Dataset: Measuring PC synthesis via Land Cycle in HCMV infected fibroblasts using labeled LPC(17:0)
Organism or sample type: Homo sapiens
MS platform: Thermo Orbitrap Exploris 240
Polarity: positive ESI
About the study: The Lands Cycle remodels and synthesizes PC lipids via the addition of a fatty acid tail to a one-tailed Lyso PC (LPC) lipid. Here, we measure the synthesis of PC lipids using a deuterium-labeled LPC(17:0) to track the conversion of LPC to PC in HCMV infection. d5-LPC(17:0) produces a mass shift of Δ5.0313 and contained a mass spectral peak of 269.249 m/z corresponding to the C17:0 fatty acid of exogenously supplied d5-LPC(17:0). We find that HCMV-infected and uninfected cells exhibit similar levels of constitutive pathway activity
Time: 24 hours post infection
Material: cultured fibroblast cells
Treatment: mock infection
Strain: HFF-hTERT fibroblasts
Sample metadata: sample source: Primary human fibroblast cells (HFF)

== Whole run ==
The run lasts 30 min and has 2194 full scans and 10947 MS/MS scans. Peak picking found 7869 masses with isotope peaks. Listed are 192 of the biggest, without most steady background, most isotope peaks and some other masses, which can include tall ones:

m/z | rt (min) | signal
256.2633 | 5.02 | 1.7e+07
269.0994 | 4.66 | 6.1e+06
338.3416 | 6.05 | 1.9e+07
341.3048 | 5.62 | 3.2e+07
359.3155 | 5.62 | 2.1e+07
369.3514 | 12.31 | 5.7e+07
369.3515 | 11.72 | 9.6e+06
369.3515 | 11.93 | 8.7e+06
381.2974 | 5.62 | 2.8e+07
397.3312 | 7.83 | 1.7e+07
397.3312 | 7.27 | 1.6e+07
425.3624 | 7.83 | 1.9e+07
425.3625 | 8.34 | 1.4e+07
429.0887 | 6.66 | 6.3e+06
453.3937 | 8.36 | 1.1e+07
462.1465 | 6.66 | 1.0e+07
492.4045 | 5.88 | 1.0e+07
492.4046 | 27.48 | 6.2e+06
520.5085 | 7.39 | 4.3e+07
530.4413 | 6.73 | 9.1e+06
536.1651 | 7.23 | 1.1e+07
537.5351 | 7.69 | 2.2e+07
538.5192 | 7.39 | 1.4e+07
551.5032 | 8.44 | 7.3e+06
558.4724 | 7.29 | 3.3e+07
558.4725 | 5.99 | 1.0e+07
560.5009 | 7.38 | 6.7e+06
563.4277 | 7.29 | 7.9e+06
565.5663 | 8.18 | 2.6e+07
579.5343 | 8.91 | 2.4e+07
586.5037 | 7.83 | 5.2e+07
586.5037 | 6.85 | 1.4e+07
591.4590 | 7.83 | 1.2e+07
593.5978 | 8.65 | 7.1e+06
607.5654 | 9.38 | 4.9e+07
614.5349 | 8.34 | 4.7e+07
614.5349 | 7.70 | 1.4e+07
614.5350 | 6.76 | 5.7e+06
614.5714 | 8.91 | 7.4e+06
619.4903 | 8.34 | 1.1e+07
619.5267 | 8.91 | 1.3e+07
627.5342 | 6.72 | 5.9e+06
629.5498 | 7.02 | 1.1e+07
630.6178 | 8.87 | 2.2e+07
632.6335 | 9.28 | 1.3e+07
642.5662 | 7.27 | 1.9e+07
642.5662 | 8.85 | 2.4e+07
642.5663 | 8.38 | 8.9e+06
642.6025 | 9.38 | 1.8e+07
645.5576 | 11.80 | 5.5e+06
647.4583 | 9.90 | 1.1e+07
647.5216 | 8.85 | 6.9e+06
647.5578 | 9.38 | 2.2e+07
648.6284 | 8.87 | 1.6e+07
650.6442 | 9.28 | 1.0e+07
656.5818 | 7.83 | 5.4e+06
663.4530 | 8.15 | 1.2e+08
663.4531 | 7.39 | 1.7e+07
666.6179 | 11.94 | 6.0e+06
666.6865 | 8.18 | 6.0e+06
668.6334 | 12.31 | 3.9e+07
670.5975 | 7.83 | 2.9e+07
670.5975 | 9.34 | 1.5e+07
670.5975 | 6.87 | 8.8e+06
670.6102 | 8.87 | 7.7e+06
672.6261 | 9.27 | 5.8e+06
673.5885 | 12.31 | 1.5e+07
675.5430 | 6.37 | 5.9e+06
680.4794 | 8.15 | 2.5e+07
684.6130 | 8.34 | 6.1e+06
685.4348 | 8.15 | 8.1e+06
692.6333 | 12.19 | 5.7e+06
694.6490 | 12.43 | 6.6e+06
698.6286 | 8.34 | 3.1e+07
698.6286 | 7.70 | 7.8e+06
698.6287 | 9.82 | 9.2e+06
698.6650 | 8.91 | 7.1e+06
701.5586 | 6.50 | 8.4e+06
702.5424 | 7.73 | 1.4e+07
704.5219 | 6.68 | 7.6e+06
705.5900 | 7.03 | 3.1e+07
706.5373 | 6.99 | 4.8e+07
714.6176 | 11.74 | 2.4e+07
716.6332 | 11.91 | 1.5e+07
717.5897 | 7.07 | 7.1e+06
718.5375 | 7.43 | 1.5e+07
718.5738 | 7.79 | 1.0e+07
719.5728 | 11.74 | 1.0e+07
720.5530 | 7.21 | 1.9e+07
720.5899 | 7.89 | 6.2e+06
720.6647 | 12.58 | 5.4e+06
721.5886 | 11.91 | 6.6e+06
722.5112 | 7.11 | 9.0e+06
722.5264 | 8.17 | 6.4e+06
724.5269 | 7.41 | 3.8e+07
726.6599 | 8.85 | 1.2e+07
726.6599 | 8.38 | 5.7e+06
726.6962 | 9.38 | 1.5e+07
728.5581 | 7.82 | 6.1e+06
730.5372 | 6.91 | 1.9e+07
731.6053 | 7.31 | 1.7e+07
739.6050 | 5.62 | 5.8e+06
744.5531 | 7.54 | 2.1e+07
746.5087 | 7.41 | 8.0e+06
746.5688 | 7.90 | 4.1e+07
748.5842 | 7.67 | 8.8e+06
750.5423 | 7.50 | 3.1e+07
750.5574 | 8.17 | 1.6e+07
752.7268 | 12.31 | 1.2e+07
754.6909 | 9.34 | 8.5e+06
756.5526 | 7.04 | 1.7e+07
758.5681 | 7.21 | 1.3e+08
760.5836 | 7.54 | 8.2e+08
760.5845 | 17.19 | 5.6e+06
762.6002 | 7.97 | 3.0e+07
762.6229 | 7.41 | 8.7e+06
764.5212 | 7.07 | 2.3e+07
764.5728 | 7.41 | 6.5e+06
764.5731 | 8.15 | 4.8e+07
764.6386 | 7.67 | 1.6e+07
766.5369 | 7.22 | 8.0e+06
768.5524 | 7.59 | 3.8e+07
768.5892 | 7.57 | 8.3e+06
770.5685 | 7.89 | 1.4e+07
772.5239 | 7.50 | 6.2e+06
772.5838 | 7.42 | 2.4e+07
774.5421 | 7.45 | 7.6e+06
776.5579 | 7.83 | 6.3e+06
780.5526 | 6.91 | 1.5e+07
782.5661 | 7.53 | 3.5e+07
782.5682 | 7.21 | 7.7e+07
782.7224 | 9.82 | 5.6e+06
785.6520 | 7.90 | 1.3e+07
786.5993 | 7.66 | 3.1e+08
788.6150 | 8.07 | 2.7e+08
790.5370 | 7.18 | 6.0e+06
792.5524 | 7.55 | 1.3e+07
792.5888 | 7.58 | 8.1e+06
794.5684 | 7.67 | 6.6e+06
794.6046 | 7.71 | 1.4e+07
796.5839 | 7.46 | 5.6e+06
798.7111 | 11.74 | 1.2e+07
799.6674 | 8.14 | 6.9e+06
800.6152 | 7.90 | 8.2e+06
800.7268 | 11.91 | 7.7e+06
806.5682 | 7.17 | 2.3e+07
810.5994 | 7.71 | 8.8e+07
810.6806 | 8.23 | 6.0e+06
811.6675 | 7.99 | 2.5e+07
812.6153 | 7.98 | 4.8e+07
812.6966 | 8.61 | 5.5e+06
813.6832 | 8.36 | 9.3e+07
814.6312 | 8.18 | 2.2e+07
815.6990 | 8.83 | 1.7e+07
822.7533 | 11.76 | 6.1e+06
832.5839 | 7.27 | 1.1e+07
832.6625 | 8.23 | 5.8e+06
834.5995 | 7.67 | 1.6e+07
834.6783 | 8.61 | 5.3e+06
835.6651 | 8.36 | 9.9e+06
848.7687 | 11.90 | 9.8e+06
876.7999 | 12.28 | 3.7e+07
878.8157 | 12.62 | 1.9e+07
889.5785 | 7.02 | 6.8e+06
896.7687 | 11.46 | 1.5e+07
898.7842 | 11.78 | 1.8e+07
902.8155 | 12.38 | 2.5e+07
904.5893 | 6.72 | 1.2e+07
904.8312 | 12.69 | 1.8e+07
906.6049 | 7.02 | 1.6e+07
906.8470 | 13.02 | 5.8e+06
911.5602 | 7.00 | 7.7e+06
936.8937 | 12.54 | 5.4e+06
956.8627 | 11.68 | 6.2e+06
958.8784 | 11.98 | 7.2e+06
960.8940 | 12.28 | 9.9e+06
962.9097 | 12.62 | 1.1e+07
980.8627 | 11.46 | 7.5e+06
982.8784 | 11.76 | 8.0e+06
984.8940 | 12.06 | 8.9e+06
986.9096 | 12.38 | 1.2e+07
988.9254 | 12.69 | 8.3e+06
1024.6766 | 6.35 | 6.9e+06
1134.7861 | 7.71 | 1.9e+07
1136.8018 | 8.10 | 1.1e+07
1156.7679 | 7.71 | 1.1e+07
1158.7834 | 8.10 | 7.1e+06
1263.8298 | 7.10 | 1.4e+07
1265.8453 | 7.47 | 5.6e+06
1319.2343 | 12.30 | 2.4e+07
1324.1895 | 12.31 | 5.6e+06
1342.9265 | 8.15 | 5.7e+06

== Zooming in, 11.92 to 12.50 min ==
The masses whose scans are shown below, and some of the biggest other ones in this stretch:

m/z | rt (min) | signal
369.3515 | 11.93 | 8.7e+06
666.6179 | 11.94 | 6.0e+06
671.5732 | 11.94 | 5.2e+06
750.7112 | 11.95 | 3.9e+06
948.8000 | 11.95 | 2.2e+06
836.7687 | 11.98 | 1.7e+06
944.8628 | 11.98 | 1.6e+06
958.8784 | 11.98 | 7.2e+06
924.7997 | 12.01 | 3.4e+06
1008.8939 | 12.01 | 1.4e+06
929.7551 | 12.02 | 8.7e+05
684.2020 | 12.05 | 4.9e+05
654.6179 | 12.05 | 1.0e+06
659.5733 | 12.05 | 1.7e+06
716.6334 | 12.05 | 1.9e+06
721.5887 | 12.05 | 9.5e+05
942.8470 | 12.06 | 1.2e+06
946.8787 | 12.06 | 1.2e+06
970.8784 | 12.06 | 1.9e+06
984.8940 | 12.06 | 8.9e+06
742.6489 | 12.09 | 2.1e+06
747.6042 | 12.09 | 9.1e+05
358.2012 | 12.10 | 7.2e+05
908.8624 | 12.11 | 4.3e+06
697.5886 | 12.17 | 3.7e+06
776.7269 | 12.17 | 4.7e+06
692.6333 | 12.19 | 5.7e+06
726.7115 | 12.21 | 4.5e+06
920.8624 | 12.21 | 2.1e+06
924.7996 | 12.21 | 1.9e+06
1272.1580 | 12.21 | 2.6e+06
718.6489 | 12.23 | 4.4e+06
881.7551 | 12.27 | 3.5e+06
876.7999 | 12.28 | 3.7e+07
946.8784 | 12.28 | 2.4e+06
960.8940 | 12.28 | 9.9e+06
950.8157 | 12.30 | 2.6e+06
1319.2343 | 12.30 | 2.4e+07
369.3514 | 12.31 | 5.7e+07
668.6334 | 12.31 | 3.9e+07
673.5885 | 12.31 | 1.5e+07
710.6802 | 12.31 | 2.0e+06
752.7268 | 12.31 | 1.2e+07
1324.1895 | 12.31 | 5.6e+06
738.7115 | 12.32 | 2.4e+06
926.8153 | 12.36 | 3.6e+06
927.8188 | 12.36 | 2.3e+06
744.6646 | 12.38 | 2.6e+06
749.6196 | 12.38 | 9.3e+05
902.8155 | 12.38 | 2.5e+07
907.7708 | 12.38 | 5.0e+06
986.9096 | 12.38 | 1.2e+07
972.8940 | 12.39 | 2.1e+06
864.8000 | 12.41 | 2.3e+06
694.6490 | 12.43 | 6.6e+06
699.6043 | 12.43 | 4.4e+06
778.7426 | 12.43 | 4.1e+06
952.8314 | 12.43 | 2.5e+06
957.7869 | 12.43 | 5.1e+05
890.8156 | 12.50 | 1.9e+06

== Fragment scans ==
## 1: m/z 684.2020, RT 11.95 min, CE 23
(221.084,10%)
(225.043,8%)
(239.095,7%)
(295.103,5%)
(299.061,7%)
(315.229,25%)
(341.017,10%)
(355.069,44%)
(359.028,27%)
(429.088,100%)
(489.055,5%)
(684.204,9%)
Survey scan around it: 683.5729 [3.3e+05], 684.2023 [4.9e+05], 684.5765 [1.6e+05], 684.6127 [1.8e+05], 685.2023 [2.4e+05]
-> Likely siloxane background ion. The spectrum may be mixed.

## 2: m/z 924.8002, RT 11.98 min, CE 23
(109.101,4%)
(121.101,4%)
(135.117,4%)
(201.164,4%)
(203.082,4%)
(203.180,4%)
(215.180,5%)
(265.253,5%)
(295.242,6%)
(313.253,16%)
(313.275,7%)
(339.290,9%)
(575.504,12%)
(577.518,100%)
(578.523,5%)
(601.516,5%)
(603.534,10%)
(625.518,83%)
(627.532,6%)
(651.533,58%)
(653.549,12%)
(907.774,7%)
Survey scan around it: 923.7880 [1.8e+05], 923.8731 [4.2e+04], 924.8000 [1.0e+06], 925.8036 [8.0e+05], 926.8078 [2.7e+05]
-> triacylglycerol; TG 56:6; C59H102O6; [M+NH4]+.
Annotated peaks: m/z 109.101 C8H13+; m/z 121.101 C9H13+; m/z 135.117 C10H15+; m/z 201.164 C15H21+; m/z 203.180 C15H23+; m/z 215.180 C16H23+; m/z 265.253 C18H33O+; m/z 295.242 C22H31+; m/z 313.253 C22H33O+; m/z 313.275 C19H37O3+; m/z 339.290 C21H39O3+; m/z 575.504 C37H67O4+; m/z 577.518 C37H69O4+; m/z 603.534 C39H71O4+; m/z 625.518 C41H69O4+; m/z 651.533 C43H71O4+; m/z 653.549 C43H73O4+; m/z 907.774 C59H103O6+ (NH3 lost)

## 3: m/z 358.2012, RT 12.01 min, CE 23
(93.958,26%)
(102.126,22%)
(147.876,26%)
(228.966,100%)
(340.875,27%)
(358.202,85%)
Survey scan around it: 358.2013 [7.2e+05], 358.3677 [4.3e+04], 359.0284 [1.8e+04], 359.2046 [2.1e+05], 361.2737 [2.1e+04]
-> Ion formula probably C21H28NO4+. This scan alone may not settle the call.

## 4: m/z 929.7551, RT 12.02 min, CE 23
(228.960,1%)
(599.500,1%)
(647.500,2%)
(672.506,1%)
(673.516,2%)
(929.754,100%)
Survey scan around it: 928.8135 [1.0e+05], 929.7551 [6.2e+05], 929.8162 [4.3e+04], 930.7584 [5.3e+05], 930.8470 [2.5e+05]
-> Elutes with scan 2, and the two masses fit one molecule, C59H102O6, as [M+NH4]+ there and [M+Na]+ here. So this ion is probably C59H102NaO6+.
Annotated peaks: m/z 599.500 C37H68NaO4+; m/z 647.500 C41H68NaO4+; m/z 673.516 C43H70NaO4+; m/z 929.754 C59H102NaO6+ precursor

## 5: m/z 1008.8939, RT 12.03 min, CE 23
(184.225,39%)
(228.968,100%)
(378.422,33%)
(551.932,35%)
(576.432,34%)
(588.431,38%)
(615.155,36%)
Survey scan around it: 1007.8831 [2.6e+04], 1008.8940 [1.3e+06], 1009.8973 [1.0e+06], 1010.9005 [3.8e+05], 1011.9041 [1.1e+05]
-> Ion formula probably C65H118NO6+. Much of the strong signal is not assigned to this ion.

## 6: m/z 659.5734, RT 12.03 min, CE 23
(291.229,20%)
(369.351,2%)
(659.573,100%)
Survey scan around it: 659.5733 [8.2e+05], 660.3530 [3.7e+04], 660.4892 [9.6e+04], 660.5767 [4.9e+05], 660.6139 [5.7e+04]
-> Tentatively the lipid CE 17:1 (C44H76O2, [M+Na]+).
Annotated peaks: m/z 291.229 C17H32NaO2+; m/z 369.351 C27H45+; m/z 659.573 C44H76NaO2+ precursor

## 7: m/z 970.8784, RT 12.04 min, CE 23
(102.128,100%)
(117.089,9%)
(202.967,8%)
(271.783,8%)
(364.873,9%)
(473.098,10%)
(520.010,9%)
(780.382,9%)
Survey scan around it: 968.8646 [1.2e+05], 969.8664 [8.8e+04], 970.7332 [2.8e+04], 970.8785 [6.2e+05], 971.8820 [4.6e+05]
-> Ion formula probably C62H116NO6+.

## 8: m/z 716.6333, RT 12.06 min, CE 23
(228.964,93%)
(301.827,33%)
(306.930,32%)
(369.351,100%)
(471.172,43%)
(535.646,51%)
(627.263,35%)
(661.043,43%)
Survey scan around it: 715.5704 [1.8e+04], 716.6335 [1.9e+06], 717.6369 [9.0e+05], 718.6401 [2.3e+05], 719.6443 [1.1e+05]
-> Level 3: CE 22:5 | C49H78O2 | [M+NH4]+.
Annotated peaks: m/z 369.351 C27H45+

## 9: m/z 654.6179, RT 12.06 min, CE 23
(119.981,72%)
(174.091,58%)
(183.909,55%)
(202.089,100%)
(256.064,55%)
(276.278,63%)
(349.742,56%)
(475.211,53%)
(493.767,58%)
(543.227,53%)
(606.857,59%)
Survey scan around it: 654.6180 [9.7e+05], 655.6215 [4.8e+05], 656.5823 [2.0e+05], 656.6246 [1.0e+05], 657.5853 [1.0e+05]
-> Appears at about the same time as scan 6, and together they fit one molecule, C44H76O2, as [M+Na]+ there and [M+NH4]+ here. That would make the ion C44H80NO2+.

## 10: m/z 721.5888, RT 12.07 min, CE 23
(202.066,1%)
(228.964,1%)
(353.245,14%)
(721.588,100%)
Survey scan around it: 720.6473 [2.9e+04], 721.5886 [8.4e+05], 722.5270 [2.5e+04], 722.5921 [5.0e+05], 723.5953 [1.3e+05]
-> Elutes with scan 8, and together they fit one molecule, C49H78O2, as [M+NH4]+ there and [M+Na]+ here. Tentatively the lipid CE 22:5 (C49H78O2, [M+Na]+). This ion alone may not settle the call.
Annotated peaks: m/z 353.245 C22H34NaO2+; m/z 721.588 C49H78NaO2+ precursor

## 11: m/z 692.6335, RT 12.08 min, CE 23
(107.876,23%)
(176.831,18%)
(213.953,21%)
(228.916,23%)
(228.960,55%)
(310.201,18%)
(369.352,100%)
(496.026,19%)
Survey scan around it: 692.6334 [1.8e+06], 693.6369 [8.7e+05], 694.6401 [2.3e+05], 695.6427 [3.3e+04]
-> Level 3: CE 20:3 | C47H78O2 | [M+NH4]+.
Annotated peaks: m/z 369.352 C27H45+

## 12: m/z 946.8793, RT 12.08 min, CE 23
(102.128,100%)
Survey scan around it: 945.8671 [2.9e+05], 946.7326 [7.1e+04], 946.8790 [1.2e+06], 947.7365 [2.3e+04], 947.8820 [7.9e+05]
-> Ion formula probably C60H116NO6+. Likely class: Glycerolipids.

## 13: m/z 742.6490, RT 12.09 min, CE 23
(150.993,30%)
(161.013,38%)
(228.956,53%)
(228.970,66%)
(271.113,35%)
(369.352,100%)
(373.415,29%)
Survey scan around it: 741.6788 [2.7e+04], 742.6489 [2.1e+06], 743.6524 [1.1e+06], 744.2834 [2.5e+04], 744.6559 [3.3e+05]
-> cholesteryl ester; CE 24:6; C51H80O2; [M+NH4]+.
Annotated peaks: m/z 369.352 C27H45+

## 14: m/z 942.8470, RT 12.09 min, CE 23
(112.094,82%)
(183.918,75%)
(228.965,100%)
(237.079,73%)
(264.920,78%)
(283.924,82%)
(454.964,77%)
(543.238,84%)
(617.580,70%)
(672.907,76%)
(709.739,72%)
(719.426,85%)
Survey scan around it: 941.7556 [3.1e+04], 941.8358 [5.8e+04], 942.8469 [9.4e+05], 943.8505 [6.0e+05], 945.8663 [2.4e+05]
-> Ion formula probably C60H112NO6+.

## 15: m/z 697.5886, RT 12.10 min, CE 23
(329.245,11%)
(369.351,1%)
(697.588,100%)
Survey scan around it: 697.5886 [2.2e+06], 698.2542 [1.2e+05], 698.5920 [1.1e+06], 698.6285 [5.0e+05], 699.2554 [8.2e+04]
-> Comes out with scan 11, and together they fit one molecule, C47H78O2, as [M+NH4]+ there and [M+Na]+ here. Likely the lipid CE 20:3 (C47H78O2, [M+Na]+). This ion alone may not settle the call.
Annotated peaks: m/z 329.245 C20H34NaO2+; m/z 369.351 C27H45+; m/z 697.588 C47H78NaO2+ precursor

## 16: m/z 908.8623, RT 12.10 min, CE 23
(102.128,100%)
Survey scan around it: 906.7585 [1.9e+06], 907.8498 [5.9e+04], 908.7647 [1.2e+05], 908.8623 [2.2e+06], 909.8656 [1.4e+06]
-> Composition C57H114NO6+; not identified further. Likely class: Glycerolipids. This scan alone may not settle the call.

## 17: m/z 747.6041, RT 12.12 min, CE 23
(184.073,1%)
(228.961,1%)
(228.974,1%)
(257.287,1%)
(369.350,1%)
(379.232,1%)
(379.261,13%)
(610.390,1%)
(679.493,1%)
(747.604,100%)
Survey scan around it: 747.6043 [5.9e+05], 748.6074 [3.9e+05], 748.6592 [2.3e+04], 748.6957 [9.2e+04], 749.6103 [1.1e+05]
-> Elutes with scan 13, and the two masses fit one molecule, C51H80O2, as [M+NH4]+ there and [M+Na]+ here. Tentatively the lipid CE 24:6 (C51H80O2, [M+Na]+). This ion alone may not settle the call.
Annotated peaks: m/z 379.261 C24H36NaO2+; m/z 747.604 C51H80NaO2+ precursor

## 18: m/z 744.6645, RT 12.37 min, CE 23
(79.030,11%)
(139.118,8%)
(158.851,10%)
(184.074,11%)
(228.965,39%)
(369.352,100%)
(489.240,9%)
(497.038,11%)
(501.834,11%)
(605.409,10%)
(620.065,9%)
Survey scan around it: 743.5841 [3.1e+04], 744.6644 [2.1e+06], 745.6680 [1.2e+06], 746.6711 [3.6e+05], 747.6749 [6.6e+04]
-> Fragments are those of a cholesteryl ester. Mass fits CE 24:5, C51H82O2, as [M+NH4]+. Double-bond position and branching are not determined.
Annotated peaks: m/z 369.352 C27H45+

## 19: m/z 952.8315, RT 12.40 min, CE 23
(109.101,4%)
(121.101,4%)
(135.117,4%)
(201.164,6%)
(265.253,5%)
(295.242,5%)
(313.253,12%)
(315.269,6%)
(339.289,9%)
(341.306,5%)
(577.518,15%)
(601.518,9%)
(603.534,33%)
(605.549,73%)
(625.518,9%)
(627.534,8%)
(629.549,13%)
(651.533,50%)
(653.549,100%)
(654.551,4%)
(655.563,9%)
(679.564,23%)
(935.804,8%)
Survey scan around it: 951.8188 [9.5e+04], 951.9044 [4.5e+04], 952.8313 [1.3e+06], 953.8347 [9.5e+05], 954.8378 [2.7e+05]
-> Level 3: TG 58:6 | C61H106O6 | [M+NH4]+.
Annotated peaks: m/z 109.101 C8H13+; m/z 121.101 C9H13+; m/z 135.117 C10H15+; m/z 201.164 C15H21+; m/z 265.253 C18H33O+; m/z 295.242 C22H31+; m/z 313.253 C22H33O+; m/z 315.269 C22H35O+; m/z 339.289 C21H39O3+; m/z 341.306 C21H41O3+; m/z 577.518 C37H69O4+; m/z 601.518 C39H69O4+; m/z 603.534 C39H71O4+; m/z 605.549 C39H73O4+; m/z 625.518 C41H69O4+; m/z 627.534 C41H71O4+; m/z 629.549 C41H73O4+; m/z 651.533 C43H71O4+; m/z 653.549 C43H73O4+; m/z 679.564 C45H75O4+; m/z 935.804 C61H107O6+ (NH3 lost)

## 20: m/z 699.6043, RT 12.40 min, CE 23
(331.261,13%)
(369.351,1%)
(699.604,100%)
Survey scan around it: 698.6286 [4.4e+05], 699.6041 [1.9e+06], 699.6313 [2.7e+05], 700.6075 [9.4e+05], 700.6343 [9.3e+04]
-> Lipid CE 20:2 (C47H80O2, [M+Na]+); chains and positions are not fixed.
Annotated peaks: m/z 331.261 C20H36NaO2+; m/z 369.351 C27H45+; m/z 699.604 C47H80NaO2+ precursor

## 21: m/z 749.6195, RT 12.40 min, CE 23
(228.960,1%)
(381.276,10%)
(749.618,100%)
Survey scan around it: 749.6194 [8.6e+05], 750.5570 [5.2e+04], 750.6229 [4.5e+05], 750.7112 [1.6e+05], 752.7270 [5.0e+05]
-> Appears at about the same time as scan 18, and the two masses fit one molecule, C51H82O2, as [M+NH4]+ there and [M+Na]+ here. Tentatively the lipid CE 24:5 (C51H82O2, [M+Na]+). This ion alone may not settle the call.
Annotated peaks: m/z 381.276 C24H38NaO2+; m/z 749.618 C51H82NaO2+ precursor

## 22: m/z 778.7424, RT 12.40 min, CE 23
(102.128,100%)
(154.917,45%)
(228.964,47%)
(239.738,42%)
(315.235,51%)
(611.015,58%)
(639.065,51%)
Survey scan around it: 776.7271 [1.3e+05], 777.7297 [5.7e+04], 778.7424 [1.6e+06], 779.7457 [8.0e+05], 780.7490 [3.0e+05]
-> Ion formula probably C53H96NO2+.

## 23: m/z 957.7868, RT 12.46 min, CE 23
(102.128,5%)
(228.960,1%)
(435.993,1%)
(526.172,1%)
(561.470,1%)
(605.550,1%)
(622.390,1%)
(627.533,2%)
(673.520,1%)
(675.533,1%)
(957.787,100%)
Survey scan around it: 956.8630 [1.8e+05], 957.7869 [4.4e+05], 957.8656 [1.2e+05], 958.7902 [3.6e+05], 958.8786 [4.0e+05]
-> Comes out with scan 19, and the two masses fit one molecule, C61H106O6, as [M+NH4]+ there and [M+Na]+ here. So this ion is probably C61H106NaO6+.

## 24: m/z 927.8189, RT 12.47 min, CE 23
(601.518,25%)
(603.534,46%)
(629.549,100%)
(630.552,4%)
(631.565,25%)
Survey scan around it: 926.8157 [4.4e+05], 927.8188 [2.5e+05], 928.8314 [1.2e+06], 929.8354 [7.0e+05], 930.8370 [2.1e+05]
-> Ion formula probably C59H108NO6+.

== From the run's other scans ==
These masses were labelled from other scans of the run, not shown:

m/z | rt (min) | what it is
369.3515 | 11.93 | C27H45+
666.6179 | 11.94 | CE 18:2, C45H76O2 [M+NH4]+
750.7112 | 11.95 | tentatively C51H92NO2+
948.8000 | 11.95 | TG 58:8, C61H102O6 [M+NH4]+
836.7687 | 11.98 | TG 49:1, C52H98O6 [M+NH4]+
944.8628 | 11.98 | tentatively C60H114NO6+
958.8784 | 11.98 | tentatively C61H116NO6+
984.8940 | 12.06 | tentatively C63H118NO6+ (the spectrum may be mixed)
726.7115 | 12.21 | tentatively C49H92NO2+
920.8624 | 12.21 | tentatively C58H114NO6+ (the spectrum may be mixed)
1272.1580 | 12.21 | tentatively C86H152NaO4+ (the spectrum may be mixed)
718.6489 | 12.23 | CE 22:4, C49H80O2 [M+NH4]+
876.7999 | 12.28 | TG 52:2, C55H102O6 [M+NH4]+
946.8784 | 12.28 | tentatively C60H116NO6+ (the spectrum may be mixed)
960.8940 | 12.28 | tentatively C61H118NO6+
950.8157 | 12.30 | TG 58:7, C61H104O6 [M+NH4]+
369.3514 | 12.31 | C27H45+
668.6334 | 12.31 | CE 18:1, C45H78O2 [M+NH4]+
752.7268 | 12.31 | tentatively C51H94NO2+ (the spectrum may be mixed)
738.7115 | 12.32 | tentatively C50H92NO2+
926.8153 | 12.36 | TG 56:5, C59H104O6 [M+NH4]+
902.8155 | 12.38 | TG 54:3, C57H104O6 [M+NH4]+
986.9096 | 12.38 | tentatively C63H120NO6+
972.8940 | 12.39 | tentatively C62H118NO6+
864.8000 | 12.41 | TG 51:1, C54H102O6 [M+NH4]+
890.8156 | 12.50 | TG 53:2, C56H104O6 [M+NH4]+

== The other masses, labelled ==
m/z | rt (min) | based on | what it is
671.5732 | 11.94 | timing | probably [M+Na]+ of the molecule that gives 666.6179 (CE 18:2)
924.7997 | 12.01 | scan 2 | TG 56:6, C59H102O6 [M+NH4]+
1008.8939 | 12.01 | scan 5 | tentatively C65H118NO6+ (the spectrum may be mixed)
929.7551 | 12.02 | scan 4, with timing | probably [M+Na]+ of the molecule that gives 924.7997 (TG 56:6)
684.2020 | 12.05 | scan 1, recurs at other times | probably a siloxane background ion (perhaps background, or a peak's tail)
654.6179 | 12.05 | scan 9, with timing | probably [M+NH4]+ of the molecule that gives 659.5733 (tentatively CE 17:1)
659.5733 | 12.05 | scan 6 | tentatively CE 17:1, C44H76O2 [M+Na]+
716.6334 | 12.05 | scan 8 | CE 22:5, C49H78O2 [M+NH4]+
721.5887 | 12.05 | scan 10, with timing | probably [M+Na]+ of the molecule that gives 716.6334 (CE 22:5)
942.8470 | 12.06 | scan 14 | tentatively C60H112NO6+
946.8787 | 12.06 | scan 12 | tentatively C60H116NO6+
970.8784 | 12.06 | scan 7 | tentatively C62H116NO6+
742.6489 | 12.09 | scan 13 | CE 24:6, C51H80O2 [M+NH4]+
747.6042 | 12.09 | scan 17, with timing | probably [M+Na]+ of the molecule that gives 742.6489 (CE 24:6)
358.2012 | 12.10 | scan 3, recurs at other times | tentatively C21H28NO4+ (perhaps background, or a peak's tail)
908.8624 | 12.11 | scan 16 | probably C57H114NO6+
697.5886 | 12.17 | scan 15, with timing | probably [M+Na]+ of the molecule that gives 692.6333 (CE 20:3)
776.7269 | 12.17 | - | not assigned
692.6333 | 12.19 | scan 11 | CE 20:3, C47H78O2 [M+NH4]+
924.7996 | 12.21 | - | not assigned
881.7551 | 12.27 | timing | probably [M+Na]+ of the molecule that gives 876.7999 (TG 52:2)
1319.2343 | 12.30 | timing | probably [2M+NH4]+ of the molecule that gives 668.6334 (CE 18:1)
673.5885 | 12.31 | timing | probably [M+Na]+ of the molecule that gives 668.6334 (CE 18:1)
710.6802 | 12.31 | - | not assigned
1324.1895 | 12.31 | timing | probably [2M+Na]+ of the molecule that gives 668.6334 (CE 18:1)
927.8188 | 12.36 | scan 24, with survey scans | probably an isotope peak of 926.8153
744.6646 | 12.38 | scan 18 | CE 24:5, C51H82O2 [M+NH4]+
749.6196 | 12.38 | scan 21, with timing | probably [M+Na]+ of the molecule that gives 744.6646 (CE 24:5)
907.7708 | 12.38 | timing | probably [M+Na]+ of the molecule that gives 902.8155 (TG 54:3)
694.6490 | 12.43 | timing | probably [M+NH4]+ of the molecule that gives 699.6043 (CE 20:2)
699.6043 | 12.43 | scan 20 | CE 20:2, C47H80O2 [M+Na]+
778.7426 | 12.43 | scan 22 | tentatively C53H96NO2+
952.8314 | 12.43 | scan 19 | TG 58:6, C61H106O6 [M+NH4]+
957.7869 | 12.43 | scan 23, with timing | probably [M+Na]+ of the molecule that gives 952.8314 (TG 58:6)

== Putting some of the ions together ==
- At 11.94 min, 2 masses probably come from one molecule, CE 18:2 (C45H76O2): 666.6179 [M+NH4]+ and 671.5732 [M+Na]+.
- At 12.01 min, 2 masses probably come from one molecule, TG 56:6 (C59H102O6): 924.7997 [M+NH4]+ and 929.7551 [M+Na]+.
- At 12.05 min, 2 masses probably come from one molecule, CE 22:5 (C49H78O2): 716.6334 [M+NH4]+ and 721.5887 [M+Na]+.
- At 12.05 min, 2 masses probably come from one molecule, tentatively CE 17:1 (C44H76O2): 659.5733 [M+Na]+ and 654.6179 [M+NH4]+.
- At 12.09 min, 2 masses probably come from one molecule, CE 24:6 (C51H80O2): 742.6489 [M+NH4]+ and 747.6042 [M+Na]+.
- At 12.19 min, 2 masses probably come from one molecule, CE 20:3 (C47H78O2): 692.6333 [M+NH4]+ and 697.5886 [M+Na]+.
- At 12.28 min, 2 masses probably come from one molecule, TG 52:2 (C55H102O6): 876.7999 [M+NH4]+ and 881.7551 [M+Na]+.
- At 12.31 min, 4 masses probably come from one molecule, CE 18:1 (C45H78O2): 668.6334 [M+NH4]+, 673.5885 [M+Na]+, 1324.1895 [2M+Na]+ and 1319.2343 [2M+NH4]+.
- At 12.38 min, 2 masses probably come from one molecule, CE 24:5 (C51H82O2): 744.6646 [M+NH4]+ and 749.6196 [M+Na]+.
- At 12.38 min, 2 masses probably come from one molecule, TG 54:3 (C57H104O6): 902.8155 [M+NH4]+ and 907.7708 [M+Na]+.
- At 12.43 min, 2 masses probably come from one molecule, CE 20:2 (C47H80O2): 699.6043 [M+Na]+ and 694.6490 [M+NH4]+.
- At 12.43 min, 2 masses probably come from one molecule, TG 58:6 (C61H106O6): 952.8314 [M+NH4]+ and 957.7869 [M+Na]+.